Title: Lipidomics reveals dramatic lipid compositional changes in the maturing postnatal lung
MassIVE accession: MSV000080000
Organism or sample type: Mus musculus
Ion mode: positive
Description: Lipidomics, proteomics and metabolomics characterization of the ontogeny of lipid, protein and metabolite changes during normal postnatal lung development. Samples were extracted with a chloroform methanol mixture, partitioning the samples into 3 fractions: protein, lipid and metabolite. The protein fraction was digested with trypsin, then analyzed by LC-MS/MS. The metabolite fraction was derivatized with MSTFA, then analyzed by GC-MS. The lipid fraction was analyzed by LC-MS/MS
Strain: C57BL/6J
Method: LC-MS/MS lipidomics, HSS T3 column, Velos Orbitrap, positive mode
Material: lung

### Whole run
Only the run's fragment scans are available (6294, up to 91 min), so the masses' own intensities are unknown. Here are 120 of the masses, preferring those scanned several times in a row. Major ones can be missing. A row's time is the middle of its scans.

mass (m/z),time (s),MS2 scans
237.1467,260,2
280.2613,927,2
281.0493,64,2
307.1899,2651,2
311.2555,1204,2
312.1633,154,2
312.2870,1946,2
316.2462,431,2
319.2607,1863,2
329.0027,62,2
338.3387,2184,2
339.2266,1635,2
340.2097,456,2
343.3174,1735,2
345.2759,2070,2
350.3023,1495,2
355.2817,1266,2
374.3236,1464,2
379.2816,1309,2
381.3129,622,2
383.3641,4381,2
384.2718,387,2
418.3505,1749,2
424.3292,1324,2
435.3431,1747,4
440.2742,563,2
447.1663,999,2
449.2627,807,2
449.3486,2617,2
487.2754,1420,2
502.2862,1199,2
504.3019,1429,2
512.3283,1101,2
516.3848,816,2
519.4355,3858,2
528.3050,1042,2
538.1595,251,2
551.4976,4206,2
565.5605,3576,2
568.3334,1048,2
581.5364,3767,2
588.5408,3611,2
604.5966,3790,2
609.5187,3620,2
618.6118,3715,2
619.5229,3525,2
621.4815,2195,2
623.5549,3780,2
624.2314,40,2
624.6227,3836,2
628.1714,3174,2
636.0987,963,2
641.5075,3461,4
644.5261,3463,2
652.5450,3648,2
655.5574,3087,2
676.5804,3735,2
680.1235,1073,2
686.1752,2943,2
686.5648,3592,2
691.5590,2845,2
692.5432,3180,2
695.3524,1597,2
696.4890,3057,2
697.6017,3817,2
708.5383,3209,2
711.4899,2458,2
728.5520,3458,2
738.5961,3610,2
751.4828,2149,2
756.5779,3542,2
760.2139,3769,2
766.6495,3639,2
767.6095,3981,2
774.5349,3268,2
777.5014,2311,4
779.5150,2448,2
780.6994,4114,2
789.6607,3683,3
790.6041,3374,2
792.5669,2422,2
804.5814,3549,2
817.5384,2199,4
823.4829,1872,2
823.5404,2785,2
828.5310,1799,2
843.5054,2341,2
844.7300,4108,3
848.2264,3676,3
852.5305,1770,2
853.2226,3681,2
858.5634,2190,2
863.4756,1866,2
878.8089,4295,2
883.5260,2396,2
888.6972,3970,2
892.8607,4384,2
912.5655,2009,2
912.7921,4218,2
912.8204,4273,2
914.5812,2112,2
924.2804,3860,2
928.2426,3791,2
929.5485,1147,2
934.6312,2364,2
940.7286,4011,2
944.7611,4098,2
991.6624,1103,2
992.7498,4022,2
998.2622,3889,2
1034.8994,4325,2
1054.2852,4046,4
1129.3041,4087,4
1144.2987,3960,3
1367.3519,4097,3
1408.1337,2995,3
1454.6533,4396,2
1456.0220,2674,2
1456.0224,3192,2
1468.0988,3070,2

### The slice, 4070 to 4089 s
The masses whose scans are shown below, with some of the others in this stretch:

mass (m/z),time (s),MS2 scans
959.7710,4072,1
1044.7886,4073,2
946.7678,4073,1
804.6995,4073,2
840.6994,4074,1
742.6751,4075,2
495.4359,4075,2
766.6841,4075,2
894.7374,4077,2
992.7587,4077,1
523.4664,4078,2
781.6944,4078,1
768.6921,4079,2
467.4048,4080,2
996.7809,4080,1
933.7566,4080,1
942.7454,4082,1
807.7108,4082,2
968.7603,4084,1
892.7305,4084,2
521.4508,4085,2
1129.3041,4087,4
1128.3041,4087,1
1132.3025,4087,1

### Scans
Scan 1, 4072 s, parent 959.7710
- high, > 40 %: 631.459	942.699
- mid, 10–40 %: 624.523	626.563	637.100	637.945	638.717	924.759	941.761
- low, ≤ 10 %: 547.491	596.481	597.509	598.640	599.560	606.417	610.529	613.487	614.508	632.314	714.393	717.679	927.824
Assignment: Ion formula probably C61H103N2O6+. This ion alone may not settle the call.

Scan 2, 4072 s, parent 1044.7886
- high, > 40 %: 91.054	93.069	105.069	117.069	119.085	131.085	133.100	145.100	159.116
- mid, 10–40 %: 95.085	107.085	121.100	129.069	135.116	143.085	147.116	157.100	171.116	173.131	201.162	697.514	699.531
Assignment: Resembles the [M+NH4]+ spectrum of TG 62:15 (m/z 990.7545); the precursor differs by +C4H6. Likely C69H102O6, observed as [M+NH4]+.
Annotated peaks:
m/z 201.162 C15H21+
m/z 173.131 C13H17+
m/z 171.116 C13H15+
m/z 159.116 C12H15+
m/z 157.100 C12H13+
m/z 147.116 C11H15+
m/z 145.100 C11H13+
m/z 143.085 C11H11+
m/z 135.116 C10H15+
m/z 133.100 C10H13+
m/z 131.085 C10H11+
m/z 129.069 C10H9+
m/z 121.100 C9H13+
m/z 119.085 C9H11+
m/z 117.069 C9H9+
m/z 107.085 C8H11+
m/z 105.069 C8H9+
m/z 95.085 C7H11+
m/z 93.069 C7H9+
m/z 91.054 C7H7+

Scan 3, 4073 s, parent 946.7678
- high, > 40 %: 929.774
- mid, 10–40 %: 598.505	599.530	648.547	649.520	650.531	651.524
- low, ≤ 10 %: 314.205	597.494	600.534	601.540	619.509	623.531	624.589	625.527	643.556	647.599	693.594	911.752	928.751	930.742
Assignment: Ion formula probably C61H102NO6+. What was isolated is the M+2 isotope of that ion.

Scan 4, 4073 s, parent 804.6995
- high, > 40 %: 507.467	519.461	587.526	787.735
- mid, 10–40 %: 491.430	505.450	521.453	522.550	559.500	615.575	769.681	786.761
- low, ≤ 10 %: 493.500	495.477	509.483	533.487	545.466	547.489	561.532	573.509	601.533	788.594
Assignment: Ion formula probably C50H94NO6+.

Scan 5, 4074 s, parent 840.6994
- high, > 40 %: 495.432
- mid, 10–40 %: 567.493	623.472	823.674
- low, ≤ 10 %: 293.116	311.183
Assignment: Composition C53H94NO6+; not identified further.

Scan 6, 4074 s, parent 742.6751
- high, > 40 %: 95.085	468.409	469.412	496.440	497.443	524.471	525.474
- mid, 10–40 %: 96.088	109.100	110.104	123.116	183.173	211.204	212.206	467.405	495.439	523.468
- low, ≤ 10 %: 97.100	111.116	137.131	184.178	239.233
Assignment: Small ions: 137.131 C10H17+, 123.116 C9H15+, 111.116 C8H15+, 109.100 C8H13+, 97.100 C7H13+, 95.085 C7H11+.

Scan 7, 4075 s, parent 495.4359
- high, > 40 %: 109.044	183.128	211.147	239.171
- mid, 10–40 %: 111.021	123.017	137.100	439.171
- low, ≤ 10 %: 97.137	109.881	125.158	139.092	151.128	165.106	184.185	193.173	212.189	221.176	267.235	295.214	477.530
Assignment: Composition C31H59O4+; not identified further. This scan alone may not settle the call.

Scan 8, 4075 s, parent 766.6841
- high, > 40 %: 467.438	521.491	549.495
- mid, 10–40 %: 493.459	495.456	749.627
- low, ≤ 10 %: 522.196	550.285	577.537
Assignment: Composition C47H92NO6+; not identified further. This scan alone may not settle the call.

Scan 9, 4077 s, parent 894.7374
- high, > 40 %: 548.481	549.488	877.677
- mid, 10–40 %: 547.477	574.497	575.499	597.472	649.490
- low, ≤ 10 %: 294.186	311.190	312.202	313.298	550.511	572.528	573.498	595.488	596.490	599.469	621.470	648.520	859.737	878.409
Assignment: Ion formula probably C57H98NO6+. What was isolated is the M+2 isotope of that ion. (p = 0.82)

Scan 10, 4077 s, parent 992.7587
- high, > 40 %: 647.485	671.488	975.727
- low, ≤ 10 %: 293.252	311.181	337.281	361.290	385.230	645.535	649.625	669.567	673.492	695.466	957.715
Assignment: Ion formula probably C65H102NO6+. This scan alone may not settle the call. (p = 0.53).
Annotated peaks:
m/z 671.488 C44H65NO4+•
m/z 649.625 C46H81O+
m/z 647.485 C42H65NO4+•

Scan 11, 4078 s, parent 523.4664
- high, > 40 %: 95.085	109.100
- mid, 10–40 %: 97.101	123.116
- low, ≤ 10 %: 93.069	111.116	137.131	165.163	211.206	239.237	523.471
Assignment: Ion formula probably C33H63O4+.
Annotated peaks:
m/z 523.471 C33H63O4+ (precursor)
m/z 137.131 C10H17+
m/z 123.116 C9H15+
m/z 111.116 C8H15+
m/z 109.100 C8H13+
m/z 97.101 C7H13+
m/z 95.085 C7H11+

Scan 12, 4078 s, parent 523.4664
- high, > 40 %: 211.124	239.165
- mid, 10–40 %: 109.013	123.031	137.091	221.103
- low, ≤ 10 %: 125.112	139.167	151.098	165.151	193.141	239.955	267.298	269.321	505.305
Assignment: Composition C33H63O4+; not identified further. This scan alone may not settle the call.

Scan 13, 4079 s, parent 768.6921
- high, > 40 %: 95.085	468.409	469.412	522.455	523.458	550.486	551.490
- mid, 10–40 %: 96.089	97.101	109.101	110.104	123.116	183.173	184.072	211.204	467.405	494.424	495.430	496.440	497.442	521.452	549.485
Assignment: Composition C47H92NO6+; not identified further. What was isolated is the M+2 isotope of that ion.

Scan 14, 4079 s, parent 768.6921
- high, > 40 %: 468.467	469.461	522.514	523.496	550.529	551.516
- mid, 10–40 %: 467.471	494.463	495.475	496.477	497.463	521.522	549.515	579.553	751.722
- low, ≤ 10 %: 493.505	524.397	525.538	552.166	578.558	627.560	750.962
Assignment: Ion formula probably C47H92NO6+. What was isolated is the M+2 isotope of that ion.

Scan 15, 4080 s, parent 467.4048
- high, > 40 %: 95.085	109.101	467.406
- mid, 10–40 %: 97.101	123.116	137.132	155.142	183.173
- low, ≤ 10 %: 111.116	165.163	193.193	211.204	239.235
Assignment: Ion formula probably C29H55O4+. (p = 0.66). Class: Glycerolipids.
Annotated peaks:
m/z 467.406 C29H55O4+ (precursor)
m/z 211.204 C14H27O+
m/z 183.173 C12H23O+
m/z 165.163 C12H21+
m/z 155.142 C10H19O+
m/z 137.132 C10H17+
m/z 123.116 C9H15+
m/z 111.116 C8H15+
m/z 109.101 C8H13+
m/z 97.101 C7H13+
m/z 95.085 C7H11+

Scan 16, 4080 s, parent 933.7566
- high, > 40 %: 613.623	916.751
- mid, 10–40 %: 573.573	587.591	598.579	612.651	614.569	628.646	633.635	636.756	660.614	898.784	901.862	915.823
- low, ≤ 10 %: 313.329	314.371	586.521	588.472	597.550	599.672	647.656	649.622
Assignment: Composition C59H101N2O6+; not identified further. This ion alone may not settle the call.

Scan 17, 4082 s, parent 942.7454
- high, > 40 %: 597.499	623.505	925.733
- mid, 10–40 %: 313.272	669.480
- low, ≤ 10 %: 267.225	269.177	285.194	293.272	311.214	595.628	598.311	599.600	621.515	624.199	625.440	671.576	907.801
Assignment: Composition C61H100NO6+; not identified further. (p = 1.00). Class: Glycerolipids.
Annotated peaks:
m/z 623.505 C37H69NO6+•
m/z 597.499 C43H65O+
m/z 313.272 C19H37O3+

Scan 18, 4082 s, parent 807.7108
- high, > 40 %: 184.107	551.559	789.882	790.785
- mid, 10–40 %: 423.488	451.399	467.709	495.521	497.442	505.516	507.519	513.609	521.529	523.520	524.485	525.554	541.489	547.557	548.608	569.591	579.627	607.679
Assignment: Ion formula probably C49H95N2O6+. This ion alone may not settle the call.

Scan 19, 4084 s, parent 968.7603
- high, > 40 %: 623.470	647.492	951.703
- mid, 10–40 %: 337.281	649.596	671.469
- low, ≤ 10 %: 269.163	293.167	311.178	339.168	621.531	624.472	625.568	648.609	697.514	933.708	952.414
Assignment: Ion formula probably C63H102NO6+.

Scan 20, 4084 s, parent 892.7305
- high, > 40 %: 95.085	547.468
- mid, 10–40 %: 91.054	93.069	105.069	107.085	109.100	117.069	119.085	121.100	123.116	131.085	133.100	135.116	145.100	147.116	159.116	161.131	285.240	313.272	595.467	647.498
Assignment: Level 3: TG 54:8 | C57H94O6 | [M+NH4]+.
Annotated peaks:
m/z 647.498 C43H67O4+
m/z 595.467 C39H63O4+
m/z 547.468 C35H63O4+
m/z 313.272 C19H37O3+
m/z 285.240 C17H33O3+
m/z 161.131 C12H17+
m/z 159.116 C12H15+
m/z 147.116 C11H15+
m/z 145.100 C11H13+
m/z 135.116 C10H15+
m/z 133.100 C10H13+
m/z 131.085 C10H11+
m/z 123.116 C9H15+
m/z 121.100 C9H13+
m/z 119.085 C9H11+
m/z 117.069 C9H9+
m/z 109.100 C8H13+
m/z 107.085 C8H11+
m/z 105.069 C8H9+
m/z 95.085 C7H11+
m/z 93.069 C7H9+
m/z 91.054 C7H7+

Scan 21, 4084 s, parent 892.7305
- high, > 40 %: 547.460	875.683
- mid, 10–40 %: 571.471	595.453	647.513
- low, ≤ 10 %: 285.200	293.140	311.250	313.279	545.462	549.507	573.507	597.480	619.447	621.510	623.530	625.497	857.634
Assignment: Composition C57H98NO6+; not identified further.

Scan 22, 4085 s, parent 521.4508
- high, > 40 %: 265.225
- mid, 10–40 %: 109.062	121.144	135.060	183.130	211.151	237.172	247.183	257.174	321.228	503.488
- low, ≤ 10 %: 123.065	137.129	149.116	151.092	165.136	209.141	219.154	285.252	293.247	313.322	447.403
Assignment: Composition C33H61O4+; not identified further. This scan alone may not settle the call. Much of the strong signal is not assigned to this ion.

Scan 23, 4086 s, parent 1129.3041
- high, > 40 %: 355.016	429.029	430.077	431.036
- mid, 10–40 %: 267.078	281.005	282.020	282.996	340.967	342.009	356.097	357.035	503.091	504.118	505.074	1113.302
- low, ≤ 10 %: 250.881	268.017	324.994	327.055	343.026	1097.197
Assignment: Reads as siloxane background ion. This scan alone may not settle the call. (p = 0.93)

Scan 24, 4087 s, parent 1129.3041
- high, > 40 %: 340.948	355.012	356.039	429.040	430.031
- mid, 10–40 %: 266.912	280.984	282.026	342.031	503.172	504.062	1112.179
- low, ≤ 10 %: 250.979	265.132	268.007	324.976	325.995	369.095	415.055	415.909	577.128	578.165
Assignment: Reads as siloxane background ion. This scan alone may not settle the call. (p = 0.93)

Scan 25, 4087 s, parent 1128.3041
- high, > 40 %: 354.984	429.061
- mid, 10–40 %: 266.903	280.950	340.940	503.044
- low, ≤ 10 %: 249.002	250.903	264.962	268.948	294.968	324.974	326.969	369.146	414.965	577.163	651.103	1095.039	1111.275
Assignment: Reads as siloxane background ion. This scan alone may not settle the call. (p = 0.93)

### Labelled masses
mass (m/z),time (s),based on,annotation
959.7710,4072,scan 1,tentatively C61H103N2O6+
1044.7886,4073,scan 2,probably C69H102O6 [M+NH4]+
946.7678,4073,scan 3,perhaps an isotope peak of C61H102NO6+
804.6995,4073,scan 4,tentatively C50H94NO6+
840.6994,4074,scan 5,probably C53H94NO6+
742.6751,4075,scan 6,unknown
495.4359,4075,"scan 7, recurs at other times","probably C31H59O4+ (perhaps background, or a peak's tail)"
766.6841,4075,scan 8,probably C47H92NO6+
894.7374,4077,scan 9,perhaps an isotope peak of C57H98NO6+
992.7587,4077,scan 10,tentatively C65H102NO6+
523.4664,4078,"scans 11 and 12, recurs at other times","tentatively C33H63O4+ (perhaps background, or a peak's tail)"
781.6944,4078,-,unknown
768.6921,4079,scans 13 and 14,perhaps an isotope peak of C47H92NO6+
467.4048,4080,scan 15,tentatively C29H55O4+
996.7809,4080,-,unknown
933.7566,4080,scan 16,probably C59H101N2O6+
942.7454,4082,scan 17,C61H100NO6+
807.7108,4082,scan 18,tentatively C49H95N2O6+
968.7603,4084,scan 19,tentatively C63H102NO6+
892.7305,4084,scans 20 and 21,"TG 54:8, C57H94O6 [M+NH4]+"
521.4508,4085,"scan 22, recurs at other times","probably C33H61O4+ (the spectrum may be mixed) (perhaps background, or a peak's tail)"
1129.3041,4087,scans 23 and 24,probably a siloxane background ion
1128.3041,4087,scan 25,probably a siloxane background ion
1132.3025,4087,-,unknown